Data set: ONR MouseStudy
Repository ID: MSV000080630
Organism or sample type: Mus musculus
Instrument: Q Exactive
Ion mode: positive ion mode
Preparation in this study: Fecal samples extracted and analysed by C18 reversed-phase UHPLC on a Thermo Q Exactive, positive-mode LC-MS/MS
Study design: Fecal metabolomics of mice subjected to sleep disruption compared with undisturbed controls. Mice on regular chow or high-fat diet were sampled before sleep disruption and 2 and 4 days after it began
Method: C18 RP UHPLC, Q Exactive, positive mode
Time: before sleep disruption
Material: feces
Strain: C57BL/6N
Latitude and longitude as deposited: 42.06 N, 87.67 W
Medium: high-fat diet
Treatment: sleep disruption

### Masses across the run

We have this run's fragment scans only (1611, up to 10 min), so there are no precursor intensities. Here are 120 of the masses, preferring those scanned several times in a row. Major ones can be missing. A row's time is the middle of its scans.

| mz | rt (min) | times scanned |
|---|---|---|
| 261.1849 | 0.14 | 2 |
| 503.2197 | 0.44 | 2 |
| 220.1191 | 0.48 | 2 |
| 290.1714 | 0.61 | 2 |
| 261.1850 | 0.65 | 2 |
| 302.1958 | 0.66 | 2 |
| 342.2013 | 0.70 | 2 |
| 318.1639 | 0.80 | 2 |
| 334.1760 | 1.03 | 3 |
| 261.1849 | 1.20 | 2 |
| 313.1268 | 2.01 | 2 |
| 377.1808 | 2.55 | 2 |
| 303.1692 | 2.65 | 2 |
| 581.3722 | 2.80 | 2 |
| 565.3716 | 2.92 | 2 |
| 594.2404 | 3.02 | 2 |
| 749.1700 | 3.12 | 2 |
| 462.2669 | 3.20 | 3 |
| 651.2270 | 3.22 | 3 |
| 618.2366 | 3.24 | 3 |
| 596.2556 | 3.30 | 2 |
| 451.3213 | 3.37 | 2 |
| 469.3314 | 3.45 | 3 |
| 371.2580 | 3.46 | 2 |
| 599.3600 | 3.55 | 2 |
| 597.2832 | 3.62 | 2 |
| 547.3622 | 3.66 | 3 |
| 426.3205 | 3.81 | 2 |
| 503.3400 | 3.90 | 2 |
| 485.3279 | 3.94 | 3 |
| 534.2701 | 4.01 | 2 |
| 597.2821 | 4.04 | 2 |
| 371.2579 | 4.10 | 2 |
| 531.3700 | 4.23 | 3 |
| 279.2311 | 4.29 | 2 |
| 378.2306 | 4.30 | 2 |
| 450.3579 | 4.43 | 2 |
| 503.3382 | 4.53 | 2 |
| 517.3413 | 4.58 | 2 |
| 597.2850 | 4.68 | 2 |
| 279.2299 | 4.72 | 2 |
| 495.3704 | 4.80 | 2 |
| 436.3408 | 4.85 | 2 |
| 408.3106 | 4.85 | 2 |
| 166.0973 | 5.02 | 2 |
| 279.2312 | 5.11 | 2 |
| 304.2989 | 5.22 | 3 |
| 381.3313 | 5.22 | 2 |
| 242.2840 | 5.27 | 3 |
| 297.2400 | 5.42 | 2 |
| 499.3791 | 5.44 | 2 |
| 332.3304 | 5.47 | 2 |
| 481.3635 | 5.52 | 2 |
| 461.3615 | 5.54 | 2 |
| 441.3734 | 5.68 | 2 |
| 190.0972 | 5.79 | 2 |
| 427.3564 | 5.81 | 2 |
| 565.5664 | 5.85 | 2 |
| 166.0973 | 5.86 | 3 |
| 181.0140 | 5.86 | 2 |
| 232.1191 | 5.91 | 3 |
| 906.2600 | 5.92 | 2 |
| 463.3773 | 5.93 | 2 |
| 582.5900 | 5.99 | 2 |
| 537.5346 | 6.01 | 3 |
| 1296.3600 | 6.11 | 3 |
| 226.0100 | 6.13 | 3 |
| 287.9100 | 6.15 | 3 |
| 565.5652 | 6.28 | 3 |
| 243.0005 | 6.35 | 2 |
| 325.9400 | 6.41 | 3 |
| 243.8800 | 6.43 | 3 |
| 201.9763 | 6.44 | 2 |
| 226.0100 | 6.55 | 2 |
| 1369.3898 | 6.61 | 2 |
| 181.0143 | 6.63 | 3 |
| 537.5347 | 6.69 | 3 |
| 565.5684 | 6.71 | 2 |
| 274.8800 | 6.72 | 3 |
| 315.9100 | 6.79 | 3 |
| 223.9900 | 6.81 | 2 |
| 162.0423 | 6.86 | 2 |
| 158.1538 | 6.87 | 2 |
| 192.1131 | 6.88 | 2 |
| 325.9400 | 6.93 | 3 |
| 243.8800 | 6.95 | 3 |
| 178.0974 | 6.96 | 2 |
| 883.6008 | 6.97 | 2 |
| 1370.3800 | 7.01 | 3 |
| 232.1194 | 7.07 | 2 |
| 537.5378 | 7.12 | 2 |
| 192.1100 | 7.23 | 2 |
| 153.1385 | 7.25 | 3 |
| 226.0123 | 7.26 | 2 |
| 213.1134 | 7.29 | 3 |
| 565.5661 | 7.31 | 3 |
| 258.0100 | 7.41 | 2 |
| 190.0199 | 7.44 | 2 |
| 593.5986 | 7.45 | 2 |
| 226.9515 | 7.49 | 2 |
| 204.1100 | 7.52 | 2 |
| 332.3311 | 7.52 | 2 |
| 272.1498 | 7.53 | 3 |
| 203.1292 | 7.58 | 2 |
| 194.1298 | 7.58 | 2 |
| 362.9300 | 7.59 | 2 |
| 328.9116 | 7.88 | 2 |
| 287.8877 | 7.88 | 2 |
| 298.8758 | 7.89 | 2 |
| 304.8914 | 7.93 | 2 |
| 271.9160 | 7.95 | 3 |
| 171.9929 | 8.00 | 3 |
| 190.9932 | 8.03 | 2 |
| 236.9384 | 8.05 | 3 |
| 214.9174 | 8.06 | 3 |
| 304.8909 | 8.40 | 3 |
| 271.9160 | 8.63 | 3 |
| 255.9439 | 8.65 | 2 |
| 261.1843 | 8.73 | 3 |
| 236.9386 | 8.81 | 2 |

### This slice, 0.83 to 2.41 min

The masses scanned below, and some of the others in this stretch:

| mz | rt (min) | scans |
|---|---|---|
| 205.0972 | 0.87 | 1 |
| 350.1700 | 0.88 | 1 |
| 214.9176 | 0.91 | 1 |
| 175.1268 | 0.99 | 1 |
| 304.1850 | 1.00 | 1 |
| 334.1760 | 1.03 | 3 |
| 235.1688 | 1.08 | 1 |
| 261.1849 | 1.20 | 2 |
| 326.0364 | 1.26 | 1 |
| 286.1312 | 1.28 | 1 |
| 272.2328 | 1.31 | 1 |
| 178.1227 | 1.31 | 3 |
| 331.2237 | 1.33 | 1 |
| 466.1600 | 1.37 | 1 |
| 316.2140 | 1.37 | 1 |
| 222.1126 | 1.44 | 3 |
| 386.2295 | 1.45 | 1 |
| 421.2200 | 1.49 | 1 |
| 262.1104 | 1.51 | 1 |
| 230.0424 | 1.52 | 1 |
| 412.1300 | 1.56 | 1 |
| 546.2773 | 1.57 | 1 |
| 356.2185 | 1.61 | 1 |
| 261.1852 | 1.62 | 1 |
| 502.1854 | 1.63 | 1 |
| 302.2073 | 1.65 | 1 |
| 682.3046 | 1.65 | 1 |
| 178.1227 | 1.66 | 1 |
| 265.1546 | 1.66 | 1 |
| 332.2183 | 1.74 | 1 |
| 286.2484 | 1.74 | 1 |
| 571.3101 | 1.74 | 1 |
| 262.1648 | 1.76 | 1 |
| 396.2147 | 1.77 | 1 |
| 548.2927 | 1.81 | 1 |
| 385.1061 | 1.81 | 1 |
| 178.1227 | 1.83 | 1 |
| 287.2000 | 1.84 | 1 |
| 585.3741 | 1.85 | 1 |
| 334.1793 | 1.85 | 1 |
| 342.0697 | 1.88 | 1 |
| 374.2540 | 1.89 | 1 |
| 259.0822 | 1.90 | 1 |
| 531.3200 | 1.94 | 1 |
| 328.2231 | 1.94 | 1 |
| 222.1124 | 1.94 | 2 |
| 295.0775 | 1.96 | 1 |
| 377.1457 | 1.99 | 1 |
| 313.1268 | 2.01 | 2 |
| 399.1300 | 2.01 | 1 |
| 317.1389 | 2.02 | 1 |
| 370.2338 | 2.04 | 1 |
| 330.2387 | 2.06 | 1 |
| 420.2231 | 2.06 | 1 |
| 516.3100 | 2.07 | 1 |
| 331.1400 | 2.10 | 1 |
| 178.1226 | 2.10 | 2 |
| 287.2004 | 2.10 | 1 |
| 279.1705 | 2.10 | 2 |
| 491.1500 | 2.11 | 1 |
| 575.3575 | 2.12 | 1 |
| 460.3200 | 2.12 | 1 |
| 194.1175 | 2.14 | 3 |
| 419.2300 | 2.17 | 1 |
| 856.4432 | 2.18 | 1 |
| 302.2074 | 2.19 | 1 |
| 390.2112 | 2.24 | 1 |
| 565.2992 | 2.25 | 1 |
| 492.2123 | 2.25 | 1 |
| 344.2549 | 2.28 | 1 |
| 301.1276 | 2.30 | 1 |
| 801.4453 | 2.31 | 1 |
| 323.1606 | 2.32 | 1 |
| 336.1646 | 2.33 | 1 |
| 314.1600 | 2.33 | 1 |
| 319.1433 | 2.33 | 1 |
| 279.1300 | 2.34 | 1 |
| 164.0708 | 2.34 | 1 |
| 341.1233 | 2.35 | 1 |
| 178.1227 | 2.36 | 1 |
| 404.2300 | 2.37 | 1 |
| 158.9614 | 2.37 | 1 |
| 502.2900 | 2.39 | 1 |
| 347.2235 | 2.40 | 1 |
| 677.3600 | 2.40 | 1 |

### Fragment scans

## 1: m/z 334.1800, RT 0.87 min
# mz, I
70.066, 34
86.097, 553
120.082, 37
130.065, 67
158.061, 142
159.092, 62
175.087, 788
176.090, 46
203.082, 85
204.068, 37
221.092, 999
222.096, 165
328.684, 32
Tentative composition C14H28N3O4S+. The call may need more than this one scan.
Candidates for C14H27N3O4S [M+H]+, with the chance of each:
  Ala-Ile-Met, CCC(C)C(NC(=O)C(C)N)C(=O)NC(CCSC)C(=O)O, p=0.17
  Ala-Leu-Met, CSCCC(NC(=O)C(CC(C)C)NC(=O)C(C)N)C(=O)O, p=0.04
  other, p=0.79
Assigned peaks:
  175.087: C10H11N2O+
  159.092: C10H11N2+
  158.061: C10H8NO+
  130.065: C9H8N+
  86.097: C5H12N+

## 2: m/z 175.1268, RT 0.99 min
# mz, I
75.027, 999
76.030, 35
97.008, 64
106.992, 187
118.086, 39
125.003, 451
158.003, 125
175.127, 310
Likely formula C8H18N2S ([M+H]+, ion C8H19N2S+).
Candidates for C8H18N2S [M+H]+, with the chance of each:
  N-(2-methylsulfanylethyl)piperidin-4-amine, CSCCNC1CCNCC1, p=0.39
  other, p=0.61
Assigned peaks:
  175.127: C8H19N2S+ (precursor)
  75.027: C3H7S+

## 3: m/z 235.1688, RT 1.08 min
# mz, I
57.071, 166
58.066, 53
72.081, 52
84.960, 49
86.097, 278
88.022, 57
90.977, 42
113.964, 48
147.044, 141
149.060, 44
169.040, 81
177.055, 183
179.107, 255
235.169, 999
Neutral losses: C4H8 to 179.107. Fragments with one fitting formula: 86.097 C5H12N+, 72.081 C4H10N+, 58.066 C3H8N+, 57.071 C4H9+. Commonly read as 86.097 (leucine or isoleucine immonium), though other structures fit.

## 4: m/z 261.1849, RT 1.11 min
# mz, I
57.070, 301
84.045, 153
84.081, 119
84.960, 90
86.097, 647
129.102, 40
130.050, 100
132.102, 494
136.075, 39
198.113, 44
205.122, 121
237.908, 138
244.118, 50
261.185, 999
Neutral losses: C4H8 to 205.122. Fragments with one fitting formula: 86.097 C5H12N+, 84.081 C5H10N+, 57.070 C4H9+. Commonly read as 86.097 (leucine or isoleucine immonium), 84.081 (lysine or pipecolate immonium), though other structures fit.

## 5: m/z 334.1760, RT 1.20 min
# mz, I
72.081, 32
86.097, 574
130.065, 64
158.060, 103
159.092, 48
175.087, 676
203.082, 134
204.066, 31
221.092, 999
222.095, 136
Likely formula C17H23N3O4 ([M+H]+, ion C17H24N3O4+). Likely class: Carboxylic acids and derivatives.
Candidates for C17H23N3O4 [M+H]+, with the chance of each:
  CC(C)CC(N)C(=O)NC(CC1C(=O)Nc2ccccc21)C(=O)O (in silico), p=0.11
  other, p=0.89
Assigned peaks:
  221.092: C11H13N2O3+
  203.082: C11H11N2O2+
  175.087: C10H11N2O+
  159.092: C10H11N2+
  158.060: C10H8NO+
  130.065: C9H8N+
  86.097: C5H12N+

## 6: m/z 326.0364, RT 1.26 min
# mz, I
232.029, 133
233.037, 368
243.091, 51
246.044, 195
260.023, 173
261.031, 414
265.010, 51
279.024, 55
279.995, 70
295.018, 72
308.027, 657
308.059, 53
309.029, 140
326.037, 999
Likely Urothion, CSc1c(C(O)CO)sc2nc3nc(N)[nH]c(=O)c3nc12 (C11H11N5O3S2, [M+H]+). Likely class: Pteridines and derivatives.
Candidates for C11H11N5O3S2 [M+H]+, with the chance of each:
  Urothion, CSc1c(C(O)CO)sc2nc3nc(N)[nH]c(=O)c3nc12, p=0.76
  other, p=0.24
Assigned peaks:
  326.037: C11H12N5O3S2+ (precursor)
  308.027: C11H10N5O2S2+
  279.995: C9H6N5O2S2+
  260.023: C10H6N5O2S+
  246.044: C10H8N5OS+
  232.029: C9H6N5OS+

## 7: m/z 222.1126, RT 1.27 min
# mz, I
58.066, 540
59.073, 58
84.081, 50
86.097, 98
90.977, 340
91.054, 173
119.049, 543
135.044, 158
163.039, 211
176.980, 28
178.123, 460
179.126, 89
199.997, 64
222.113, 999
Composition C12H16NO3+; not identified further.
Candidates for C12H16NO3 [M]+, with the chance of each:
  C[N+](C)(C)CC(=O)c1ccc(C(=O)O)cc1 (in silico), p=0.09
  C[N+](C)(C)C(C(=O)O)C(=O)c1ccccc1 (in silico), p=0.07
  other, p=0.84
Assigned peaks:
  222.113: C12H16NO3+ (precursor)
  178.123: C11H16NO+
  163.039: C9H7O3+
  135.044: C8H7O2+
  119.049: C8H7O+
  91.054: C7H7+
  86.097: C5H12N+
  84.081: C5H10N+
  58.066: C3H8N+

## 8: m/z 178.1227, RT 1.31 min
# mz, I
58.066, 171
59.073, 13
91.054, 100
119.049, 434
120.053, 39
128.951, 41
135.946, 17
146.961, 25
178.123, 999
Composition C11H16NO+; not identified further.
Candidates for C11H16NO [M]+, with the chance of each:
  (3-formylphenyl)methyl-trimethylazanium, C[N+](C)(C)Cc1cccc(C=O)c1, p=0.34
  (2-formylphenyl)methyl-trimethylazanium, C[N+](C)(C)Cc1ccccc1C=O, p=0.27
  trimethyl(phenacyl)azanium, C[N+](C)(C)CC(=O)c1ccccc1, p=0.16
  (4-formylphenyl)methyl-trimethylazanium, C[N+](C)(C)Cc1ccc(C=O)cc1, p=0.04
  other, p=0.19
Assigned peaks:
  178.123: C11H16NO+ (precursor)
  119.049: C8H7O+
  91.054: C7H7+
  58.066: C3H8N+

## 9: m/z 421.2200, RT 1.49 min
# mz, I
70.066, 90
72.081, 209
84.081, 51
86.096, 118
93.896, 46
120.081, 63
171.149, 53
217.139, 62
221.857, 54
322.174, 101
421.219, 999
Fragments with one fitting formula: 120.081 C8H10N+, 86.096 C5H12N+, 84.081 C5H10N+, 72.081 C4H10N+, 70.066 C4H8N+. Commonly read as 120.081 (phenylalanine immonium), 86.096 (leucine or isoleucine immonium), 84.081 (lysine or pipecolate immonium), though other structures fit.

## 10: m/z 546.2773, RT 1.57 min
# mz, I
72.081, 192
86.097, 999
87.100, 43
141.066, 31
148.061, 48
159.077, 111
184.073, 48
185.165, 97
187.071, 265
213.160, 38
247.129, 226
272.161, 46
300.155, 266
Likely formula C23H39N5O10 ([M+H]+, ion C23H40N5O10+). Likely class: Carboxylic acids and derivatives.
Candidates for C23H39N5O10 [M+H]+, with the chance of each:
  CCC(C)C(NC(=O)C(CCC(=O)O)NC(=O)CN)C(=O)NC(C(=O)NC(CCC(=O)O)C(=O)O)C(C)C (in silico), p=0.13
  other, p=0.87
Assigned peaks:
  300.155: C13H22N3O5+
  272.161: C12H22N3O4+
  247.129: C10H19N2O5+
  187.071: C7H11N2O4+
  185.165: C10H21N2O+
  159.077: C6H11N2O3+
  86.097: C5H12N+
  72.081: C4H10N+

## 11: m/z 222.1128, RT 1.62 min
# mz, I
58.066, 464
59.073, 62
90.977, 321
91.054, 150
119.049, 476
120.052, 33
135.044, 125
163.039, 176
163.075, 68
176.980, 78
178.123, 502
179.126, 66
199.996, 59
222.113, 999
Composition C12H16NO3+; not identified further.
Candidates for C12H16NO3 [M]+, with the chance of each:
  C[N+](C)(C)CC(=O)c1ccc(C(=O)O)cc1 (in silico), p=0.09
  C[N+](C)(C)C(C(=O)O)C(=O)c1ccccc1 (in silico), p=0.07
  other, p=0.84
Assigned peaks:
  222.113: C12H16NO3+ (precursor)
  178.123: C11H16NO+
  163.075: C10H11O2+
  163.039: C9H7O3+
  135.044: C8H7O2+
  119.049: C8H7O+
  91.054: C7H7+
  58.066: C3H8N+

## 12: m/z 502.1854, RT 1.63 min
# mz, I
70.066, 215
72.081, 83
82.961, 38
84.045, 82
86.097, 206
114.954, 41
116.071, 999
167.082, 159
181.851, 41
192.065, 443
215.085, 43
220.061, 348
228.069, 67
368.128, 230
Fragments with one fitting formula: 116.071 C5H10NO2+, 86.097 C5H12N+, 84.045 C4H6NO+, 72.081 C4H10N+, 70.066 C4H8N+. Commonly read as 86.097 (leucine or isoleucine immonium), 70.066 (proline immonium), though other structures fit.

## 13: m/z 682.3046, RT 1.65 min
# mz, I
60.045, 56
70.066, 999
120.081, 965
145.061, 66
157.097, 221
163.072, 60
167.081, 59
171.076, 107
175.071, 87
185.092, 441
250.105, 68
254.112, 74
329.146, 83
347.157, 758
Likely formula C29H43N7O12 ([M+H]+, ion C29H44N7O12+).
Candidates for C29H43N7O12 [M+H]+, with the chance of each:
  CC(O)C(NC(=O)C(N)CO)C(=O)NC(Cc1ccccc1)C(=O)N1CCCC1C(=O)NC(CO)C(=O)NC(CO)C(=O)NCC(=O)O (in silico), p=0.14
  CC(O)C(N)C(=O)NC(CO)C(=O)NC(Cc1ccccc1)C(=O)N1CCCC1C(=O)NC(CO)C(=O)NC(CO)C(=O)NCC(=O)O (in silico), p=0.03
  other, p=0.83
Assigned peaks:
  185.092: C8H13N2O3+
  171.076: C7H11N2O3+
  167.081: C8H11N2O2+
  157.097: C7H13N2O2+
  145.061: C5H9N2O3+
  120.081: C8H10N+
  70.066: C4H8N+
  60.045: C2H6NO+

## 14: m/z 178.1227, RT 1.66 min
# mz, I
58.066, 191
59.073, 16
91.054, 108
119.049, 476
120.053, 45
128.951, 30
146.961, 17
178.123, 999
Composition C11H16NO+; not identified further. Likely class: Benzene and substituted derivatives.
Candidates for C11H16NO [M]+, with the chance of each:
  (3-formylphenyl)methyl-trimethylazanium, C[N+](C)(C)Cc1cccc(C=O)c1, p=0.18
  (2-formylphenyl)methyl-trimethylazanium, C[N+](C)(C)Cc1ccccc1C=O, p=0.18
  trimethyl(phenacyl)azanium, C[N+](C)(C)CC(=O)c1ccccc1, p=0.16
  (4-formylphenyl)methyl-trimethylazanium, C[N+](C)(C)Cc1ccc(C=O)cc1, p=0.04
  other, p=0.44
Assigned peaks:
  178.123: C11H16NO+ (precursor)
  119.049: C8H7O+
  91.054: C7H7+
  58.066: C3H8N+

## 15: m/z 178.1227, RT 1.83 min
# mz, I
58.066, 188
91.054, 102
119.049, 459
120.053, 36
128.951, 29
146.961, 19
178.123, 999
Composition C11H16NO+; not identified further. Likely class: Benzene and substituted derivatives.
Candidates for C11H16NO [M]+, with the chance of each:
  (3-formylphenyl)methyl-trimethylazanium, C[N+](C)(C)Cc1cccc(C=O)c1, p=0.18
  (2-formylphenyl)methyl-trimethylazanium, C[N+](C)(C)Cc1ccccc1C=O, p=0.18
  trimethyl(phenacyl)azanium, C[N+](C)(C)CC(=O)c1ccccc1, p=0.16
  (4-formylphenyl)methyl-trimethylazanium, C[N+](C)(C)Cc1ccc(C=O)cc1, p=0.04
  other, p=0.44
Assigned peaks:
  178.123: C11H16NO+ (precursor)
  119.049: C8H7O+
  91.054: C7H7+
  58.066: C3H8N+

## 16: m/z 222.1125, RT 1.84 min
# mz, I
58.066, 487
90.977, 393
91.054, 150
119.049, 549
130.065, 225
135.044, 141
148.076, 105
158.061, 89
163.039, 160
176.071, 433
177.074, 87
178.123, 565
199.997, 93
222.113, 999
Composition C12H16NO3+; not identified further.
Candidates for C12H16NO3 [M]+, with the chance of each:
  C[N+](C)(C)CC(=O)c1ccc(C(=O)O)cc1 (in silico), p=0.09
  C[N+](C)(C)C(C(=O)O)C(=O)c1ccccc1 (in silico), p=0.07
  other, p=0.84
Assigned peaks:
  222.113: C12H16NO3+ (precursor)
  178.123: C11H16NO+
  176.071: C10H10NO2+
  163.039: C9H7O3+
  158.061: C10H8NO+
  148.076: C9H10NO+
  135.044: C8H7O2+
  130.065: C9H8N+
  119.049: C8H7O+
  91.054: C7H7+
  58.066: C3H8N+

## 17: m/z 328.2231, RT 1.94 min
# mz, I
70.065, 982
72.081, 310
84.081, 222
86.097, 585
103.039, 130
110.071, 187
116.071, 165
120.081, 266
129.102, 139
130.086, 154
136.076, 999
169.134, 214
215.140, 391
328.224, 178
Tentative composition C16H30N3O4+.
Candidates for C16H29N3O4 [M+H]+, with the chance of each:
  CCC(C)C(NC(=O)C1CCCN1C(=O)C(N)C(C)C)C(=O)O, p=0.05
  Diprotin B, CC(C)CC(NC(=O)C1CCCN1C(=O)C(N)C(C)C)C(=O)O, p=0.05
  Ile-Pro-Val, CCC(C)C(N)C(=O)N1CCCC1C(=O)NC(C(=O)O)C(C)C, p=0.05
  other, p=0.85
Assigned peaks:
  328.224: C16H30N3O4+ (precursor)
  215.140: C10H19N2O3+
  169.134: C9H17N2O+
  136.076: C8H10NO+
  130.086: C6H12NO2+
  129.102: C6H13N2O+
  120.081: C8H10N+
  116.071: C5H10NO2+
  110.071: C5H8N3+
  103.039: C4H7O3+
  86.097: C5H12N+
  84.081: C5H10N+
  72.081: C4H10N+
  70.065: C4H8N+

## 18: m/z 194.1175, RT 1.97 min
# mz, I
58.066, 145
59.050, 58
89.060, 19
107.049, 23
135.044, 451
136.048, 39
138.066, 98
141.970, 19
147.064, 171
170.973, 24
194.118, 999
Likely formula C11H15NO2 ([M+H]+, ion C11H16NO2+).
Assigned peaks:
  194.118: C11H16NO2+ (precursor)
  135.044: C8H7O2+
  107.049: C7H7O+
  59.050: C3H7O+
  58.066: C3H8N+

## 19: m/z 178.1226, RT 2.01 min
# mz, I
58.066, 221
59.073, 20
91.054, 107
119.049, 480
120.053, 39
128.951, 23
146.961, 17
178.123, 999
Composition C11H16NO+; not identified further. Likely class: Benzene and substituted derivatives.
Candidates for C11H16NO [M]+, with the chance of each:
  (3-formylphenyl)methyl-trimethylazanium, C[N+](C)(C)Cc1cccc(C=O)c1, p=0.18
  (2-formylphenyl)methyl-trimethylazanium, C[N+](C)(C)Cc1ccccc1C=O, p=0.18
  trimethyl(phenacyl)azanium, C[N+](C)(C)CC(=O)c1ccccc1, p=0.16
  (4-formylphenyl)methyl-trimethylazanium, C[N+](C)(C)Cc1ccc(C=O)cc1, p=0.04
  other, p=0.44
Assigned peaks:
  178.123: C11H16NO+ (precursor)
  119.049: C8H7O+
  91.054: C7H7+
  58.066: C3H8N+

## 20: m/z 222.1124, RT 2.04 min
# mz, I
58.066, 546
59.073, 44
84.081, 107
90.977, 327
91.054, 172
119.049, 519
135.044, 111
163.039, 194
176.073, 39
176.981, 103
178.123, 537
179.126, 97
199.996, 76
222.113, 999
Composition C12H16NO3+; not identified further.
Candidates for C12H16NO3 [M]+, with the chance of each:
  C[N+](C)(C)CC(=O)c1ccc(C(=O)O)cc1 (in silico), p=0.09
  C[N+](C)(C)C(C(=O)O)C(=O)c1ccccc1 (in silico), p=0.07
  other, p=0.84
Assigned peaks:
  222.113: C12H16NO3+ (precursor)
  178.123: C11H16NO+
  163.039: C9H7O3+
  135.044: C8H7O2+
  119.049: C8H7O+
  91.054: C7H7+
  84.081: C5H10N+
  58.066: C3H8N+

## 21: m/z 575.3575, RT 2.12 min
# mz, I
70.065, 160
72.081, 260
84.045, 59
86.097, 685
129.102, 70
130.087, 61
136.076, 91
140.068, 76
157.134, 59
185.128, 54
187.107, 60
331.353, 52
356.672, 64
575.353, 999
Fragments with one fitting formula: 130.087 C6H12NO2+, 86.097 C5H12N+, 84.045 C4H6NO+, 72.081 C4H10N+, 70.065 C4H8N+. Commonly read as 86.097 (leucine or isoleucine immonium), 70.065 (proline immonium), though other structures fit.

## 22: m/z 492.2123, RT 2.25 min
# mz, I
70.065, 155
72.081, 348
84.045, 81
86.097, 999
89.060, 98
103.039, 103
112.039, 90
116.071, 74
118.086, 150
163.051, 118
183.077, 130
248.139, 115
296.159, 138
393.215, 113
Fragments with one fitting formula: 118.086 C5H12NO2+, 116.071 C5H10NO2+, 112.039 C5H6NO2+, 103.039 C4H7O3+, 89.060 C4H9O2+, 86.097 C5H12N+, 84.045 C4H6NO+, 72.081 C4H10N+, 70.065 C4H8N+. Commonly read as 86.097 (leucine or isoleucine immonium), 70.065 (proline immonium), though other structures fit. Formula candidates: C27H30N3O6+ 0.38.

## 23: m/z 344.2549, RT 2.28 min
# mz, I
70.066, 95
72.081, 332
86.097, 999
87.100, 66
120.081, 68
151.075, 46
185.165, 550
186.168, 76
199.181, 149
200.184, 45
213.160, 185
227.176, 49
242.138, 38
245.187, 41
Likely formula C17H33N3O4 ([M+H]+, ion C17H34N3O4+). Likely class: Polypeptides.
Candidates for C17H33N3O4 [M+H]+, with the chance of each:
  Val-Ile-Ile, CCC(C)C(NC(=O)C(NC(=O)C(N)C(C)C)C(C)CC)C(=O)O, p=0.06
  Val-Ile-Leu, CCC(C)C(NC(=O)C(N)C(C)C)C(=O)NC(CC(C)C)C(=O)O, p=0.04
  Val-Leu-Ile, CCC(C)C(NC(=O)C(CC(C)C)NC(=O)C(N)C(C)C)C(=O)O, p=0.03
  other, p=0.87
Assigned peaks:
  245.187: C12H25N2O3+
  227.176: C12H23N2O2+
  213.160: C11H21N2O2+
  199.181: C11H23N2O+
  185.165: C10H21N2O+
  151.075: C9H11O2+
  120.081: C8H10N+
  86.097: C5H12N+
  72.081: C4H10N+
  70.066: C4H8N+

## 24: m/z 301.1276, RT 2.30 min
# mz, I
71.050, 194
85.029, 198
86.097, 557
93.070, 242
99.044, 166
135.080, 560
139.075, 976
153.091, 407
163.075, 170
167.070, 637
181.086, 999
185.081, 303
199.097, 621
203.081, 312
Neutral losses: C6H10O5 to 139.075. Fragments with one fitting formula: 93.070 C7H9+, 86.097 C5H12N+, 85.029 C4H5O2+. Commonly read as 86.097 (leucine or isoleucine immonium), though other structures fit.

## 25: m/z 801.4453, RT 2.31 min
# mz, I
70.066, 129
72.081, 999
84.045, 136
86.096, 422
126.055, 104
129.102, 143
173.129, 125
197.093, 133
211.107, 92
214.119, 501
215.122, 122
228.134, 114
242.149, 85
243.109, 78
Fragments with one fitting formula: 86.096 C5H12N+, 84.045 C4H6NO+, 72.081 C4H10N+, 70.066 C4H8N+. Commonly read as 86.096 (leucine or isoleucine immonium), though other structures fit.

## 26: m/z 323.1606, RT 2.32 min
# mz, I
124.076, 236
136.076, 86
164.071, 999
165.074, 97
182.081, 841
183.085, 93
Tentative composition C16H23N2O5+.
Assigned peaks:
  182.081: C9H12NO3+
  164.071: C9H10NO2+
  136.076: C8H10NO+
  124.076: C7H10NO+

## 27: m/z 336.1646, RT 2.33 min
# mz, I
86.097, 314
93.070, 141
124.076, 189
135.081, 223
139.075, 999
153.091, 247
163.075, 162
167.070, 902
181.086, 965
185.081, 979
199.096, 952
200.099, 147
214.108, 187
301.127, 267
Composition C14H26NO8+; not identified further.
Assigned peaks:
  301.127: C14H21O7+
  214.108: C10H16NO4+
  199.096: C10H15O4+
  185.081: C9H13O4+
  181.086: C10H13O3+
  167.070: C9H11O3+
  163.075: C10H11O2+
  153.091: C9H13O2+
  139.075: C8H11O2+
  135.081: C9H11O+
  93.070: C7H9+

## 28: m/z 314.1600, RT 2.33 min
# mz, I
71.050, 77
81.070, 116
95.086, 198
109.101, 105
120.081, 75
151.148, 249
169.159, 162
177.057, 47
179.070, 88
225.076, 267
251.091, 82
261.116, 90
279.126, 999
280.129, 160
Fragments with one fitting formula: 151.148 C11H19+, 120.081 C8H10N+, 109.101 C8H13+, 95.086 C7H11+, 81.070 C6H9+.

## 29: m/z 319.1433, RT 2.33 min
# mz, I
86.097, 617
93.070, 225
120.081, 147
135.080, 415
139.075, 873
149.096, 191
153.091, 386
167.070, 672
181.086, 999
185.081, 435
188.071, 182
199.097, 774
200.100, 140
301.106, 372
Fragments with one fitting formula: 120.081 C8H10N+, 93.070 C7H9+, 86.097 C5H12N+. Commonly read as 86.097 (leucine or isoleucine immonium), though other structures fit.

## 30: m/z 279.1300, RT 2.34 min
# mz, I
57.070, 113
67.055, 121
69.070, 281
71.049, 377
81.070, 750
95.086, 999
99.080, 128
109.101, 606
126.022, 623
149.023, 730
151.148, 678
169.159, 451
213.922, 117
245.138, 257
Fragments with one fitting formula: 109.101 C8H13+, 95.086 C7H11+, 81.070 C6H9+, 69.070 C5H9+, 67.055 C5H7+, 57.070 C4H9+.

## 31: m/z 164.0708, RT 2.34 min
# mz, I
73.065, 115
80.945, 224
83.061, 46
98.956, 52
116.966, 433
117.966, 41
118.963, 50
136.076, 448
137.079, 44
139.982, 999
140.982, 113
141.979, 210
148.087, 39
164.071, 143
Tentative composition C9H10NO2+. A better scan would help confirm this. Much of the strong signal is not assigned to this ion.

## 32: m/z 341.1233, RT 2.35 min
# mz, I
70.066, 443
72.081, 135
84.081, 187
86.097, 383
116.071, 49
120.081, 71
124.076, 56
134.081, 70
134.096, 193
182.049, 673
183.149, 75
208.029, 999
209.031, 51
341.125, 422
Fragments with one fitting formula: 134.096 C9H12N+, 134.081 C5H12NO3+, 120.081 C8H10N+, 86.097 C5H12N+, 84.081 C5H10N+, 72.081 C4H10N+, 70.066 C4H8N+. Commonly read as 86.097 (leucine or isoleucine immonium), 84.081 (lysine or pipecolate immonium), 70.066 (proline immonium), though other structures fit.

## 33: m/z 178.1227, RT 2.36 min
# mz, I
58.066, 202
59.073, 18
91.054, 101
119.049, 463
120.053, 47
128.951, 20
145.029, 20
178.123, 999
Composition C11H16NO+; not identified further. Likely class: Benzene and substituted derivatives.
Candidates for C11H16NO [M]+, with the chance of each:
  (3-formylphenyl)methyl-trimethylazanium, C[N+](C)(C)Cc1cccc(C=O)c1, p=0.34
  (2-formylphenyl)methyl-trimethylazanium, C[N+](C)(C)Cc1ccccc1C=O, p=0.27
  trimethyl(phenacyl)azanium, C[N+](C)(C)CC(=O)c1ccccc1, p=0.16
  (4-formylphenyl)methyl-trimethylazanium, C[N+](C)(C)Cc1ccc(C=O)cc1, p=0.04
  other, p=0.19
Assigned peaks:
  178.123: C11H16NO+ (precursor)
  119.049: C8H7O+
  91.054: C7H7+
  58.066: C3H8N+

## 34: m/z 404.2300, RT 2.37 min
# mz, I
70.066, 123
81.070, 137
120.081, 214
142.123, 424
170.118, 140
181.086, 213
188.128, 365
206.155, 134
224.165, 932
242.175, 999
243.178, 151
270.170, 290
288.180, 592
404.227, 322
Likely formula C19H33NO8 ([M+H]+, ion C19H34NO8+).
Assigned peaks:
  404.227: C19H34NO8+ (precursor)
  288.180: C14H26NO5+
  270.170: C14H24NO4+
  242.175: C13H24NO3+
  224.165: C13H22NO2+
  206.155: C13H20NO+
  188.128: C9H18NO3+
  181.086: C10H13O3+
  170.118: C9H16NO2+
  142.123: C8H16NO+
  120.081: C8H10N+
  81.070: C6H9+
  70.066: C4H8N+

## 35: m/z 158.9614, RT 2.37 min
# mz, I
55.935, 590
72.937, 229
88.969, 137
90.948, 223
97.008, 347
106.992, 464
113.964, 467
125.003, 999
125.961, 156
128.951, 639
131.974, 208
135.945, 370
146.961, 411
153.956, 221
Reads as salt cluster ion.

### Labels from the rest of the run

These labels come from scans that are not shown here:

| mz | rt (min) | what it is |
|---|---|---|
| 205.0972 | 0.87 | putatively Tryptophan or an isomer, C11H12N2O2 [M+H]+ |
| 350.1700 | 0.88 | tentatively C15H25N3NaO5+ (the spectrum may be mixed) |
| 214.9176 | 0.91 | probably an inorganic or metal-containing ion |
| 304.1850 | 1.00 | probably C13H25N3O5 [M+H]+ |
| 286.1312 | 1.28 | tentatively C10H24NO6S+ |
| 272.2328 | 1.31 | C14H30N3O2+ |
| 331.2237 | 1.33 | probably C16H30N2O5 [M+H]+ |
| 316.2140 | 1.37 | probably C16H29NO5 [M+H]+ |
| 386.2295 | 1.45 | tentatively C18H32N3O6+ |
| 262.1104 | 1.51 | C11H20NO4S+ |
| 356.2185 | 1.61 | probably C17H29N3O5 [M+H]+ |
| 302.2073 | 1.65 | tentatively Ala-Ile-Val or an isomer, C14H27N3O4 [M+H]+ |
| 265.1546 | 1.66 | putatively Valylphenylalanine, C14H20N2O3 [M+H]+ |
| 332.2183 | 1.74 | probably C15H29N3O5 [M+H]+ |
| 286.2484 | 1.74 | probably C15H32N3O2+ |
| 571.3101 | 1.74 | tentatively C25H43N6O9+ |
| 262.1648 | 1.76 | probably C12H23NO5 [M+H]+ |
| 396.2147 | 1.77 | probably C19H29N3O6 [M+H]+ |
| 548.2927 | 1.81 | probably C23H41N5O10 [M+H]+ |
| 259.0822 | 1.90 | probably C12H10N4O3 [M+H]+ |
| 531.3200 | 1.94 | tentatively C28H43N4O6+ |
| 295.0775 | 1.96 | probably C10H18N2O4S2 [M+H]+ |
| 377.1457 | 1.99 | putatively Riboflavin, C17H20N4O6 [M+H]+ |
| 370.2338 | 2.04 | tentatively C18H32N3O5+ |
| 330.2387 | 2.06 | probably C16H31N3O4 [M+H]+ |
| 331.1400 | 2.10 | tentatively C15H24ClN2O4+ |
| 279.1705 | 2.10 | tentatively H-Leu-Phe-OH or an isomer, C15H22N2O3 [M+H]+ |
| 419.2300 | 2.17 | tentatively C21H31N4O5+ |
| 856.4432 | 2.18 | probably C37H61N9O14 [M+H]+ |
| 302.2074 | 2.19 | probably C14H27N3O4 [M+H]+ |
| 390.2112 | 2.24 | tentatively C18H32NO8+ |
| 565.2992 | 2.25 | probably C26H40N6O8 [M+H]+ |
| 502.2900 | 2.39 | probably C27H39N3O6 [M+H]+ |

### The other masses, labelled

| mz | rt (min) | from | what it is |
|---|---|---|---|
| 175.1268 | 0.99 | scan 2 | probably C8H18N2S [M+H]+ |
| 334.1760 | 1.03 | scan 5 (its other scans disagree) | probably C17H23N3O4 [M+H]+ |
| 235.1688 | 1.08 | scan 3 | unassigned |
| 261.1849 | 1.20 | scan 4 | unassigned |
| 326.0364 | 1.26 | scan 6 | likely Urothion, C11H11N5O3S2 [M+H]+ |
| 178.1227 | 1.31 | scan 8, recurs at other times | C11H16NO+ (perhaps background, or a peak's tail) |
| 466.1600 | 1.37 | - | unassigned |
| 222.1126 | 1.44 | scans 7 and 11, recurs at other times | C12H16NO3+ (perhaps background, or a peak's tail) |
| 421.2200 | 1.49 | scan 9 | unassigned |
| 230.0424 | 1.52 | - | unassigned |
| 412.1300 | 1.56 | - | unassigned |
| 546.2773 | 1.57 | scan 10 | probably C23H39N5O10 [M+H]+ |
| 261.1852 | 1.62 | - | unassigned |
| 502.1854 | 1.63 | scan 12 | unassigned |
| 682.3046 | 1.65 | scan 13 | probably C29H43N7O12 [M+H]+ |
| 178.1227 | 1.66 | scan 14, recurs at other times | C11H16NO+ (perhaps background, or a peak's tail) |
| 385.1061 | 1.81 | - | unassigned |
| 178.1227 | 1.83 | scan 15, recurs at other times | C11H16NO+ (perhaps background, or a peak's tail) |
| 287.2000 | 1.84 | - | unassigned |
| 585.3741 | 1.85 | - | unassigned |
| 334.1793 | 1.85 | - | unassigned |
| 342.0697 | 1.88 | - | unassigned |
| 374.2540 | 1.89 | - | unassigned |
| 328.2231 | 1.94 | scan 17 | tentatively C16H30N3O4+ |
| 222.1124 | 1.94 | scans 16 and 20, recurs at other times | C12H16NO3+ (perhaps background, or a peak's tail) |
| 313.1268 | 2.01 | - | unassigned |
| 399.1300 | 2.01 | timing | probably [M+Na]+ of the molecule that gives 377.1457 (putatively Riboflavin) |
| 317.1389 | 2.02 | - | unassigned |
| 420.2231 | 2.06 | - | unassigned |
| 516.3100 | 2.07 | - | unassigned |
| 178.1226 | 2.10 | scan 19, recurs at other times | C11H16NO+ (perhaps background, or a peak's tail) |
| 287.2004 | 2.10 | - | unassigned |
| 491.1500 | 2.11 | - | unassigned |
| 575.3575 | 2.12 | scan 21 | unassigned |
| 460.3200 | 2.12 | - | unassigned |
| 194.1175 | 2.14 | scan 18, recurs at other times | probably C11H15NO2 [M+H]+ (perhaps background, or a peak's tail) |
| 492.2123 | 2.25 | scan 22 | unassigned |
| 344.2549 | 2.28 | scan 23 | probably C17H33N3O4 [M+H]+ |
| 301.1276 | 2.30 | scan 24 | unassigned |
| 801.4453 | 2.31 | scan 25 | unassigned |
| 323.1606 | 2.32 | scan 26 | tentatively C16H23N2O5+ |
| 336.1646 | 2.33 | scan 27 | C14H26NO8+ |
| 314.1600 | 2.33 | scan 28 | unassigned |
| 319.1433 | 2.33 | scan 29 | unassigned |
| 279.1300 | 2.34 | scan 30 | unassigned |
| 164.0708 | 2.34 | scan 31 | tentatively C9H10NO2+ (the spectrum may be mixed) |
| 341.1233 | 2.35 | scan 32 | unassigned |
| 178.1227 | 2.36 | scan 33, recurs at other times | C11H16NO+ (perhaps background, or a peak's tail) |
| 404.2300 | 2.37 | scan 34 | probably C19H33NO8 [M+H]+ |
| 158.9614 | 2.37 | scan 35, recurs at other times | probably a salt cluster ion (perhaps background, or a peak's tail) |
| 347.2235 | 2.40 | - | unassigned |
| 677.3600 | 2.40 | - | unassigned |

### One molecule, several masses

- At 1.99 min, 2 masses probably come from one molecule, putatively Riboflavin (C17H20N4O6): 377.1457 [M+H]+ and 399.1300 [M+Na]+.